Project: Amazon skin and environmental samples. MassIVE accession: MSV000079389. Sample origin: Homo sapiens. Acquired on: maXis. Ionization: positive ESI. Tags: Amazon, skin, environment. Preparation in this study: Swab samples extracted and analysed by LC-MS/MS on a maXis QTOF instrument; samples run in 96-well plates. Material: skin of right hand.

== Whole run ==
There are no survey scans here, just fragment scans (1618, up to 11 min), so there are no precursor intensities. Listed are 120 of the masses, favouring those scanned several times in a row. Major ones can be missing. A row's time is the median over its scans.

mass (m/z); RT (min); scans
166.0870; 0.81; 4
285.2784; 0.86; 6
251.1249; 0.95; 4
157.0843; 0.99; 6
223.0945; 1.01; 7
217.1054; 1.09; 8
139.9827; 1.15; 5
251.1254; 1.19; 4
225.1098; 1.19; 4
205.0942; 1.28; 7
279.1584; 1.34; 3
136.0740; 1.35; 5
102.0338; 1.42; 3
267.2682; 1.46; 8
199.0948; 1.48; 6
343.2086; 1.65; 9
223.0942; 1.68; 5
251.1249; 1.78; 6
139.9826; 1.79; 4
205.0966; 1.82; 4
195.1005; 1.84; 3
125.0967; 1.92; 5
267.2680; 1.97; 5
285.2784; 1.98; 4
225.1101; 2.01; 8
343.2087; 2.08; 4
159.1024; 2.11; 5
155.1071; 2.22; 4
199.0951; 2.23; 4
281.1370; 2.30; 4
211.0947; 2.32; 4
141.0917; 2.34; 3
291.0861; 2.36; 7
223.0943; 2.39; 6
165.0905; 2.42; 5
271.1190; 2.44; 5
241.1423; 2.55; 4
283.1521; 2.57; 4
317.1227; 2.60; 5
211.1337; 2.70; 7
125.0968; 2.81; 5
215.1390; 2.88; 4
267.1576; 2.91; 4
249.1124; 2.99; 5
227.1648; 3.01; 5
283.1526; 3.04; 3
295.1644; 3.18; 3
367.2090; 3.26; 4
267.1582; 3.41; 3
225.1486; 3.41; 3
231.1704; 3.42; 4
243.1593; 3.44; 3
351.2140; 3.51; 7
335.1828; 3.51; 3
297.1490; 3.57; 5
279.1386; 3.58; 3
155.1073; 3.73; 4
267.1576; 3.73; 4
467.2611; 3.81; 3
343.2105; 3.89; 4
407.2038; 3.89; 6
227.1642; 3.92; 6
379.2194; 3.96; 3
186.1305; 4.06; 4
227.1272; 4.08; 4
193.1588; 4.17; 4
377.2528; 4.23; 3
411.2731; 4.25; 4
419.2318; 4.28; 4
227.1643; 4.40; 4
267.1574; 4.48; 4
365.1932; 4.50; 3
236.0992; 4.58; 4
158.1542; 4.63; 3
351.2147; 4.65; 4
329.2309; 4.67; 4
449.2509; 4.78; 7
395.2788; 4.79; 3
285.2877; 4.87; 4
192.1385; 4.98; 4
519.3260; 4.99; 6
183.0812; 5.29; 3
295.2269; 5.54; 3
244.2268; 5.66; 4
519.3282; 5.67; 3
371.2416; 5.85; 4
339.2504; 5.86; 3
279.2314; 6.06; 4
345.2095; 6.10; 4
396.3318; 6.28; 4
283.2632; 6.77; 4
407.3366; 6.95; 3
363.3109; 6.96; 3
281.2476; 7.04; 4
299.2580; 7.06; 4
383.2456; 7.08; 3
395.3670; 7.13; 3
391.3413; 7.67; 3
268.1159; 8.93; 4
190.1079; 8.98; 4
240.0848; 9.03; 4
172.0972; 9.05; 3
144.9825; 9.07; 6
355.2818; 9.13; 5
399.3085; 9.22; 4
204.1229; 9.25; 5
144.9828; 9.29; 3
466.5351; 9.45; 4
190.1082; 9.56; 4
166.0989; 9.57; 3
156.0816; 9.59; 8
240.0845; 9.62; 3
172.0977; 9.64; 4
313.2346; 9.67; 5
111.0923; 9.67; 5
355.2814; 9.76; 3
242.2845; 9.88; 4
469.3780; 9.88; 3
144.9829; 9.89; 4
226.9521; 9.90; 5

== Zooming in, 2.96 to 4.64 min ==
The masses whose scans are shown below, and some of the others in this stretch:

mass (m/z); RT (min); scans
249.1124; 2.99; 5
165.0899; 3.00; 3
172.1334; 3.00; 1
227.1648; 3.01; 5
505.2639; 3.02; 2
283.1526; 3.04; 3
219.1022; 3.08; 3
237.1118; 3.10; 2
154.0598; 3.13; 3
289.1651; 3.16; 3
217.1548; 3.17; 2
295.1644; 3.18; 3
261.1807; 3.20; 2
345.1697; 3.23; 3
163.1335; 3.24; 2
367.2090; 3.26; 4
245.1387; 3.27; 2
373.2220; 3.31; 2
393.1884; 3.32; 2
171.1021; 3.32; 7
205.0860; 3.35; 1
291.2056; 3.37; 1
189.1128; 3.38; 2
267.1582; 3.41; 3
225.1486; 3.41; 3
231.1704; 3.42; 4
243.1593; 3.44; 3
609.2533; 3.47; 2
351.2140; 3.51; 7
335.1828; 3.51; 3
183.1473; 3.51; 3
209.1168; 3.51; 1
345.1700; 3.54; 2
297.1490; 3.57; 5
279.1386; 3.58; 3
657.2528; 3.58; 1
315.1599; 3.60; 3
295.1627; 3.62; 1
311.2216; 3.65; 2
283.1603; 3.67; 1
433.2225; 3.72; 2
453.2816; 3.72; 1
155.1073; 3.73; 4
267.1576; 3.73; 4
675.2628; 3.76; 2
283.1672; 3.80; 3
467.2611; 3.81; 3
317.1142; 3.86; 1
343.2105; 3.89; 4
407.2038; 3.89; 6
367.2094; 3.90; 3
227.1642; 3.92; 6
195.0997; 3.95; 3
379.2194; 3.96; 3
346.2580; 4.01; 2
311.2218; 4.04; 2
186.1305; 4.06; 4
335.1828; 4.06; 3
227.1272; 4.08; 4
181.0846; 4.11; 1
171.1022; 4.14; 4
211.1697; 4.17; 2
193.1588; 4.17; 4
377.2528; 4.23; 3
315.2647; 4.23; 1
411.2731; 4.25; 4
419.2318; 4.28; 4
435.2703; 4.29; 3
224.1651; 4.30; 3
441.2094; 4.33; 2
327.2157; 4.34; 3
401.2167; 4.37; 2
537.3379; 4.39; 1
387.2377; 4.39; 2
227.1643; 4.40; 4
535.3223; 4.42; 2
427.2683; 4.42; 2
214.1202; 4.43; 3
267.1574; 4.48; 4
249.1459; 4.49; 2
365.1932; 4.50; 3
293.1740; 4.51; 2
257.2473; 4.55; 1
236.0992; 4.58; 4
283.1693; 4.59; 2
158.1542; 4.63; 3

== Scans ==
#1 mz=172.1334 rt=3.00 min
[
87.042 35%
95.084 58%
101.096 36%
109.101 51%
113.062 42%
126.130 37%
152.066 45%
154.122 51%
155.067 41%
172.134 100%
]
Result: Composition C9H18NO2+; not identified further. May be an in-source fragment. Much of the strong signal is not assigned to this ion.

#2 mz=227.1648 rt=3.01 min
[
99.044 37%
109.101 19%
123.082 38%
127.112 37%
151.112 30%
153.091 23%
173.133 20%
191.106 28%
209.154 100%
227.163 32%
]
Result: Likely formula C13H22O3 ([M+H]+, ion C13H23O3+).
Fragment ions:
- 99.044: C5H7O2+ loss of C8H16O
- 109.101: C8H13+ loss of C5H10O3
- 127.112: C8H15O+ loss of C5H8O2
- 151.112: C10H15O+ loss of C3H8O2
- 153.091: C9H13O2+ loss of C4H10O
- 173.133: C13H17+ loss of 3 H2O
- 209.154: C13H21O2+ loss of H2O
- 227.163: C13H23O3+ (precursor)

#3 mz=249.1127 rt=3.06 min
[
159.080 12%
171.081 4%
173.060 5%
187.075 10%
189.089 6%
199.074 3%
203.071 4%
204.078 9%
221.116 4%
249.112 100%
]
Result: Composition C14H17O4+; not identified further.
Fragment ions:
- 159.080: C11H11O+ loss of C3H6O3
- 171.081: C12H11O+ loss of C2H6O3
- 173.060: C11H9O2+ loss of C3H8O2
- 187.075: C12H11O2+ loss of C2H6O2
- 199.074: C13H11O2+
- 203.071: C12H11O3+ loss of C2H6O
- 204.078: C12H12O3+•
- 221.116: C13H17O3+ loss of CO
- 249.112: C14H17O4+ (precursor)

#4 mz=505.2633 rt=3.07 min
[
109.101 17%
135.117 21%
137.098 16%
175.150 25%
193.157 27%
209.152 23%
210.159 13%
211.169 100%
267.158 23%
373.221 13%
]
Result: Likely formula C24H40O11 ([M+H]+, ion C24H41O11+).
Fragment ions:
- 109.101: C8H13+
- 135.117: C10H15+
- 211.169: C13H23O2+
- 267.158: C15H23O4+
- 373.221: C19H33O7+ loss of C5H8O4

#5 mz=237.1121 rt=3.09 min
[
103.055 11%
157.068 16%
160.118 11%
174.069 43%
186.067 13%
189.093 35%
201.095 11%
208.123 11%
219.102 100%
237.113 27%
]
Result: Composition C13H17O4+; not identified further.
Fragment ions:
- 103.055: C8H7+ loss of C5H10O4
- 186.067: C12H10O2+•
- 219.102: C13H15O3+ loss of H2O
- 237.113: C13H17O4+ (precursor)

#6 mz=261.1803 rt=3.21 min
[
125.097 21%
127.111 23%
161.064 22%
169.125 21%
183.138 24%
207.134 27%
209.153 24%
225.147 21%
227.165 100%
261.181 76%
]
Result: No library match. Formula: undetermined.

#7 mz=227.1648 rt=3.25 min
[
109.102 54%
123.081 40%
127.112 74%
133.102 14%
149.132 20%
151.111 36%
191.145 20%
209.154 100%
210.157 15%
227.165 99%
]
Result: Composition C13H23O3+; not identified further.
Fragment ions:
- 109.102: C8H13+ loss of C5H10O3
- 123.081: C8H11O+ loss of C5H12O2
- 127.112: C8H15O+ loss of C5H8O2
- 133.102: C10H13+
- 149.132: C11H17+ loss of C2H6O3
- 151.111: C10H15O+ loss of C3H8O2
- 209.154: C13H21O2+ loss of H2O
- 227.165: C13H23O3+ (precursor)

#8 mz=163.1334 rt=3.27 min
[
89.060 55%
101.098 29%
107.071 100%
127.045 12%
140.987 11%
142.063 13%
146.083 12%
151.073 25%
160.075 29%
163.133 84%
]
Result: Likely formula C8H18O3 ([M+H]+, ion C8H19O3+).

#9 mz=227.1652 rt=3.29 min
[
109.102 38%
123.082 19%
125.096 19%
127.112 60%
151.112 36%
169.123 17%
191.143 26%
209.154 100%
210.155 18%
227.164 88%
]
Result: Composition C13H23O3+; not identified further.
Fragment ions:
- 109.102: C8H13+ loss of C5H10O3
- 125.096: C8H13O+ loss of C5H10O2
- 127.112: C8H15O+ loss of C5H8O2
- 151.112: C10H15O+ loss of C3H8O2
- 169.123: C10H17O2+ loss of C3H6O
- 191.143: C13H19O+ loss of 2 H2O
- 209.154: C13H21O2+ loss of H2O
- 227.164: C13H23O3+ (precursor)

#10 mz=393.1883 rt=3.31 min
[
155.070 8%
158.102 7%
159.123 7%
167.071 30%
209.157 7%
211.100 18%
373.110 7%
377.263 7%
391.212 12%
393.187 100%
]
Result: Best ion formula, uncertain: C19H30NaO7+. Another ion of the same compound would help confirm this.

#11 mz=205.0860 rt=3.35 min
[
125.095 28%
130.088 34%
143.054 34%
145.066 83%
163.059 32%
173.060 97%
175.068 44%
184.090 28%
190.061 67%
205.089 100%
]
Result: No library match. Formula: undetermined. Precursor loses CH4O to 173.060.

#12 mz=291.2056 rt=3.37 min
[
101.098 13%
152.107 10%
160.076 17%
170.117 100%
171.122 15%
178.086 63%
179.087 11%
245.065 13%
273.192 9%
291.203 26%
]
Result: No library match. Formula candidates: C17H27N2O2+, score 0.56. If right, neutral C17H26N2O2, [M+H]+. Under C17H27N2O2+: fragments: 178.086 C10H12NO2+, 170.117 C9H16NO2+, 160.076 C10H10NO+, 152.107 C9H14NO+.

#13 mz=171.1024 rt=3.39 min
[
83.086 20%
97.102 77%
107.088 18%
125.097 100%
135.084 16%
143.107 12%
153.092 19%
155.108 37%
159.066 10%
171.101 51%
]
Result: Composition C9H15O3+; not identified further.
Fragment ions:
- 83.086: C6H11+ loss of C3H4O3
- 97.102: C7H13+ loss of C2H2O3
- 125.097: C8H13O+ loss of CH2O2
- 143.107: C8H15O2+ loss of CO
- 153.092: C9H13O2+ loss of H2O
- 171.101: C9H15O3+ (precursor)
Candidates for C9H14O3 [M+H]+, with the chance of each:
- 3-butyl-3-methyloxolane-2,5-dione, CCCCC1(C)CC(=O)OC1=O: 0.06
- 4-butyloxane-2,6-dione, CCCCC1CC(=O)OC(=O)C1: 0.04
- something else: 0.90

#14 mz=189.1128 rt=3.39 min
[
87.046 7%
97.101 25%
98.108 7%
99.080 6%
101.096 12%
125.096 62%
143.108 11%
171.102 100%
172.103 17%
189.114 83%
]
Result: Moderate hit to Azelaic acid, C(CCCCC(=O)O)CCC(=O)O; C9H16O4 as [M+H]+. The formula is firmer than the structure. In shorthand, FA 9:1;O2. Belongs to Lipids and lipid-like molecules > Fatty Acyls.
Fragment ions:
- 97.101: C7H13+ loss of C2H4O4
- 101.096: C6H13O+ loss of C3H4O3
- 125.096: C8H13O+ loss of CH2O2 + H2O
- 143.108: C8H15O2+ loss of CH2O2
- 171.102: C9H15O3+ loss of H2O
- 189.114: C9H17O4+ (precursor)

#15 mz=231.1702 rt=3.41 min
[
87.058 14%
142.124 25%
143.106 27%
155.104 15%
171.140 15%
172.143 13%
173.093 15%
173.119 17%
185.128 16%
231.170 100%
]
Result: Best ion formula, uncertain: C11H23N2O3+. This spectrum alone may not be enough to confirm it.

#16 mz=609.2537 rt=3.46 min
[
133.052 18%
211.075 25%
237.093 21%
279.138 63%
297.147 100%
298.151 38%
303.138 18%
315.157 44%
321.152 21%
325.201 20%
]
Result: Likely formula C30H40O13 ([M+H]+, ion C30H41O13+).
Fragment ions:
- 211.075: C14H11O2+
- 279.138: C19H19O2+
- 297.147: C19H21O3+
- 303.138: C21H19O2+
- 315.157: C19H23O4+
- 325.201: C18H29O5+

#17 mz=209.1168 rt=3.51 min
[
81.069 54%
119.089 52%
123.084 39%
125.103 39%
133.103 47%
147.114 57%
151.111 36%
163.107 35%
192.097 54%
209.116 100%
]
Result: Best ion formula, uncertain: C12H17O3+. Much of the strong signal is not assigned to this ion.

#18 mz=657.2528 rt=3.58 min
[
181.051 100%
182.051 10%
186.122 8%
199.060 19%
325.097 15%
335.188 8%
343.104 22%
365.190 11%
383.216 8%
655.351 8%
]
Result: Best ion formula, uncertain: C34H41O13+. This scan alone may not settle the call.
Fragment ions:
- 181.051: C9H9O4+
- 199.060: C9H11O5+
- 343.104: C15H19O9+
- 365.190: C27H25O+

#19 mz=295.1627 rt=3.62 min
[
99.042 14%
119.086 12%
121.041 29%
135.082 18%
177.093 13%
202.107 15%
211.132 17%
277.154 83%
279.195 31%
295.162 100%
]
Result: Best ion formula, uncertain: C13H24N2NaO4+. Another ion of the same compound would help confirm this.

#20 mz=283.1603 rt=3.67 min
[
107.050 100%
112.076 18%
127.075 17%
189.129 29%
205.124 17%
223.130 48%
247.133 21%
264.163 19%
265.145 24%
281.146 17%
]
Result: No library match. Formula: undetermined. Small ions: 112.076 C6H10NO+.

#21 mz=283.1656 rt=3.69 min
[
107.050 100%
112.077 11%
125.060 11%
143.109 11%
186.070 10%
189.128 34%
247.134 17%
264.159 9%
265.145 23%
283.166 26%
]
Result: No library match. Formula: undetermined. Small ions: 112.077 C6H10NO+.

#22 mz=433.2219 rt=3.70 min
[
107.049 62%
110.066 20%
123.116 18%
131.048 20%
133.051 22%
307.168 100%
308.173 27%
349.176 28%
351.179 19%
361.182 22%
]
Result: Likely formula C24H32O7 ([M+H]+, ion C24H33O7+). This scan alone may not settle the call.
Fragment ions:
- 107.049: C7H7O+
- 123.116: C9H15+
- 131.048: C9H7O+
- 133.051: C5H9O4+
- 307.168: C21H23O2+
- 351.179: C19H27O6+ loss of C5H6O
- 361.182: C24H25O3+

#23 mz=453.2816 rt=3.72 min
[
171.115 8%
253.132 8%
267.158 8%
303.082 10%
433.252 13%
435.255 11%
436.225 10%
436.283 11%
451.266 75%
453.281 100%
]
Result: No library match. Formula: undetermined.

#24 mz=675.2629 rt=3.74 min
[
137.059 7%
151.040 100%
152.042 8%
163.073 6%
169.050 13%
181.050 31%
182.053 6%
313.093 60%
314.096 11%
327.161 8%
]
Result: Likely formula C34H42O14 ([M+H]+, ion C34H43O14+). Likely class: Lignan glycosides.
Fragment ions:
- 151.040: C8H7O3+
- 169.050: C8H9O4+
- 181.050: C9H9O4+
- 313.093: C14H17O8+
- 327.161: C20H23O4+
Candidates for C34H42O14 [M+H]+, with the chance of each:
- COc1cc(CC(CO)C(CO)Cc2ccc(OC3OC(COC(=O)c4ccc(O)c(OC)c4)C(O)C(O)C3O)c(OC)c2)ccc1O: 0.44
- something else: 0.56

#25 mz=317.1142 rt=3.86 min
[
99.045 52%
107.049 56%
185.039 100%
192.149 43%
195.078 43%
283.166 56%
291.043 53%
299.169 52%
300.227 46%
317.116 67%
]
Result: Best ion formula, uncertain: C19H18NaO3+. Another ion of the same compound would help confirm this. Much of the strong signal is not assigned to this ion.

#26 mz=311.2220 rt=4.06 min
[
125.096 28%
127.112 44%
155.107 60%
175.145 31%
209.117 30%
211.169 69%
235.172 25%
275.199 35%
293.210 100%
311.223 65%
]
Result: Composition C18H31O4+; not identified further.
Fragment ions:
- 125.096: C8H13O+ loss of C10H18O3
- 127.112: C8H15O+ loss of C10H16O3
- 155.107: C9H15O2+ loss of C9H16O2
- 209.117: C12H17O3+ loss of C6H14O
- 211.169: C13H23O2+ loss of C5H8O2
- 275.199: C18H27O2+ loss of 2 H2O
- 293.210: C18H29O3+ loss of H2O
- 311.223: C18H31O4+ (precursor)

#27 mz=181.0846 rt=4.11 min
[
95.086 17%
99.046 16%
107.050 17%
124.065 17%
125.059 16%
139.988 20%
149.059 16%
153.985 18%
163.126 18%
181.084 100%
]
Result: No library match. Formula: undetermined. Precursor loses CH4O to 149.059. Small ions: 107.050 C7H7O+, 95.086 C7H11+.

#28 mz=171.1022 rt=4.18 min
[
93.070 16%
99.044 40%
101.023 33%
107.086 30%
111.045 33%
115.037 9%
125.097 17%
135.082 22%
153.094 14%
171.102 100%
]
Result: Likely formula C9H14O3 ([M+H]+, ion C9H15O3+).
Fragment ions:
- 93.070: C7H9+ loss of C2H6O3
- 99.044: C5H7O2+ loss of C4H8O
- 101.023: C4H5O3+ loss of C5H10
- 107.086: C8H11+ loss of CH2O2 + H2O
- 111.045: C6H7O2+ loss of C3H8O
- 125.097: C8H13O+ loss of CH2O2
- 171.102: C9H15O3+ (precursor)

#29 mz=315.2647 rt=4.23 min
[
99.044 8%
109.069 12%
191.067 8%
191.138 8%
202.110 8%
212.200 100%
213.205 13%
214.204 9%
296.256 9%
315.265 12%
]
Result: Best ion formula, uncertain: C17H35N2O3+.
Fragment ions:
- 99.044: C5H7O2+
- 212.200: C13H26NO+ loss of C4H9NO2
- 315.265: C17H35N2O3+ (precursor)

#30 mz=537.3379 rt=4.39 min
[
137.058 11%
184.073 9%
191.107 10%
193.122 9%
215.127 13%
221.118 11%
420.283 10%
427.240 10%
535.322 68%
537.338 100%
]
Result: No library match. Formula: undetermined.

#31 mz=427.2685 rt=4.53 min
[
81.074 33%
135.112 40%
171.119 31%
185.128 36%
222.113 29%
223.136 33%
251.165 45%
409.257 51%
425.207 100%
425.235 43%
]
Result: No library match. Formula: undetermined. Precursor loses H2O to 409.257. Small ions: 135.112 C5H15N2O2+.

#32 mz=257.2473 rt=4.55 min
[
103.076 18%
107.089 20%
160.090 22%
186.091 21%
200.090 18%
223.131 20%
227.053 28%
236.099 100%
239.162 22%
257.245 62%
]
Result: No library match. Formula: undetermined. Small ions: 103.076 C5H11O2+.

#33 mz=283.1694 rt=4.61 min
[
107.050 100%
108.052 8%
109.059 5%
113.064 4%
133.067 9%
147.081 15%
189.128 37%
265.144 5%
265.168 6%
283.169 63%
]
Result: Likely formula C19H22O2 ([M+H]+, ion C19H23O2+). This scan alone may not settle the call.
Fragment ions:
- 107.050: C7H7O+ loss of C12H16O
- 147.081: C10H11O+ loss of C9H12O
- 189.128: C13H17O+ loss of C6H6O
- 283.169: C19H23O2+ (precursor)

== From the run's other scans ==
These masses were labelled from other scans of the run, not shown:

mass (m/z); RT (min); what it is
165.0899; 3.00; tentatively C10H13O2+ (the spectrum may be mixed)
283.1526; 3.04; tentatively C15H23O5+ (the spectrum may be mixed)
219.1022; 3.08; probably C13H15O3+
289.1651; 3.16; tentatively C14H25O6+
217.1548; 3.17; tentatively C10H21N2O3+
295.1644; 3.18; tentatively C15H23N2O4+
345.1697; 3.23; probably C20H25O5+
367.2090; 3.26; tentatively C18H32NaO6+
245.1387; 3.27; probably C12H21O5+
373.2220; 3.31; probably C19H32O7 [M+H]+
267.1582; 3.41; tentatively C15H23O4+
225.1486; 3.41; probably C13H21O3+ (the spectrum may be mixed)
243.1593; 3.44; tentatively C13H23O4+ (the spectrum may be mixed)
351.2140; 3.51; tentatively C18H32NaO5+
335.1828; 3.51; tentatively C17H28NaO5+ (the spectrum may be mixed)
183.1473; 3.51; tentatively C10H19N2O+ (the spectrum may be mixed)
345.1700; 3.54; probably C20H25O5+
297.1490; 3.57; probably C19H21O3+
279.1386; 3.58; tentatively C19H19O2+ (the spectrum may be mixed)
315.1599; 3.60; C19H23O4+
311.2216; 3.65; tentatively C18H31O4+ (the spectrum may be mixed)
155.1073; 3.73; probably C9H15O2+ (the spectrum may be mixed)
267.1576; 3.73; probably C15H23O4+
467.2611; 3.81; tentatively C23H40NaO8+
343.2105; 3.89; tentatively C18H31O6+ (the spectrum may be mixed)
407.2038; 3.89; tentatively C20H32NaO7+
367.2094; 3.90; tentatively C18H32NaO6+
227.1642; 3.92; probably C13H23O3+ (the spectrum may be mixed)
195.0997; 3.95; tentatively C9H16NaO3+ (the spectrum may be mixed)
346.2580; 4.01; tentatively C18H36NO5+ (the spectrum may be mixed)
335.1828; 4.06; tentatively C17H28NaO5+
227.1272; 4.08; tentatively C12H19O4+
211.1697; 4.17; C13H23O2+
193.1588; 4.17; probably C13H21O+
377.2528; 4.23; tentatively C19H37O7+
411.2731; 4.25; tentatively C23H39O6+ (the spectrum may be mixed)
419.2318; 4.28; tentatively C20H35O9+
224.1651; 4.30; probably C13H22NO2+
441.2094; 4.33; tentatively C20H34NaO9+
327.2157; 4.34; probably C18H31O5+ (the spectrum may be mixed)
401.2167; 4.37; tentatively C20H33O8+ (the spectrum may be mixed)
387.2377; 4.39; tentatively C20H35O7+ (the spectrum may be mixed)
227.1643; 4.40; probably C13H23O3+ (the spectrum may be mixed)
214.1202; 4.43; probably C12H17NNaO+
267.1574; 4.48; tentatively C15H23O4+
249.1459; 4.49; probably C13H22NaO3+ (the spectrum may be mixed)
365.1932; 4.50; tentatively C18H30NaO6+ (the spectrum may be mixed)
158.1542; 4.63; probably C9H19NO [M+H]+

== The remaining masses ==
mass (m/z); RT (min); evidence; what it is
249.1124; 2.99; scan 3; C14H17O4+
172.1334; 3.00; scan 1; probably C9H18NO2+ (the spectrum may be mixed)
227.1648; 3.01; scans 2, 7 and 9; probably C13H22O3 [M+H]+
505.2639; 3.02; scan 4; probably C24H40O11 [M+H]+
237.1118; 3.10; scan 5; C13H17O4+
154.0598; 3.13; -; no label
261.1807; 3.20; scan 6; no label
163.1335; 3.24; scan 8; probably C8H18O3 [M+H]+
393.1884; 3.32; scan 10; tentatively C19H30NaO7+
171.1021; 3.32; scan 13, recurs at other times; C9H15O3+ (perhaps background, or a peak's tail)
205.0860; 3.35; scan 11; no label
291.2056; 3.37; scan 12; no label
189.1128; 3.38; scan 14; tentatively Azelaic acid or an isomer, C9H16O4 [M+H]+
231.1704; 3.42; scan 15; tentatively C11H23N2O3+
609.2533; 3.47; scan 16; probably C30H40O13 [M+H]+
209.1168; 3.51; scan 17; tentatively C12H17O3+ (the spectrum may be mixed)
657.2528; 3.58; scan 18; tentatively C34H41O13+
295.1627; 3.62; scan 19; tentatively C13H24N2NaO4+
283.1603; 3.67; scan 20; no label
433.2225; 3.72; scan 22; probably C24H32O7 [M+H]+
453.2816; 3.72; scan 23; no label
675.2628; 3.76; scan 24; probably C34H42O14 [M+H]+
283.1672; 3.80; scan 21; no label
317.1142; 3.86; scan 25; tentatively C19H18NaO3+ (the spectrum may be mixed)
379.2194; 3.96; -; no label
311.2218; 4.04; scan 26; C18H31O4+
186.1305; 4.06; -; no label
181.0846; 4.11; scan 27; no label
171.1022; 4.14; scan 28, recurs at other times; probably C9H14O3 [M+H]+ (perhaps background, or a peak's tail)
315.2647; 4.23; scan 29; tentatively C17H35N2O3+
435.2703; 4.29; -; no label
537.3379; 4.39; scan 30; no label
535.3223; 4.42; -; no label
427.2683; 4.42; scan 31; no label
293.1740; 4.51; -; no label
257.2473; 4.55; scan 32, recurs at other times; no label (perhaps background, or a peak's tail)
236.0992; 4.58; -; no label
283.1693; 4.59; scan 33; probably C19H22O2 [M+H]+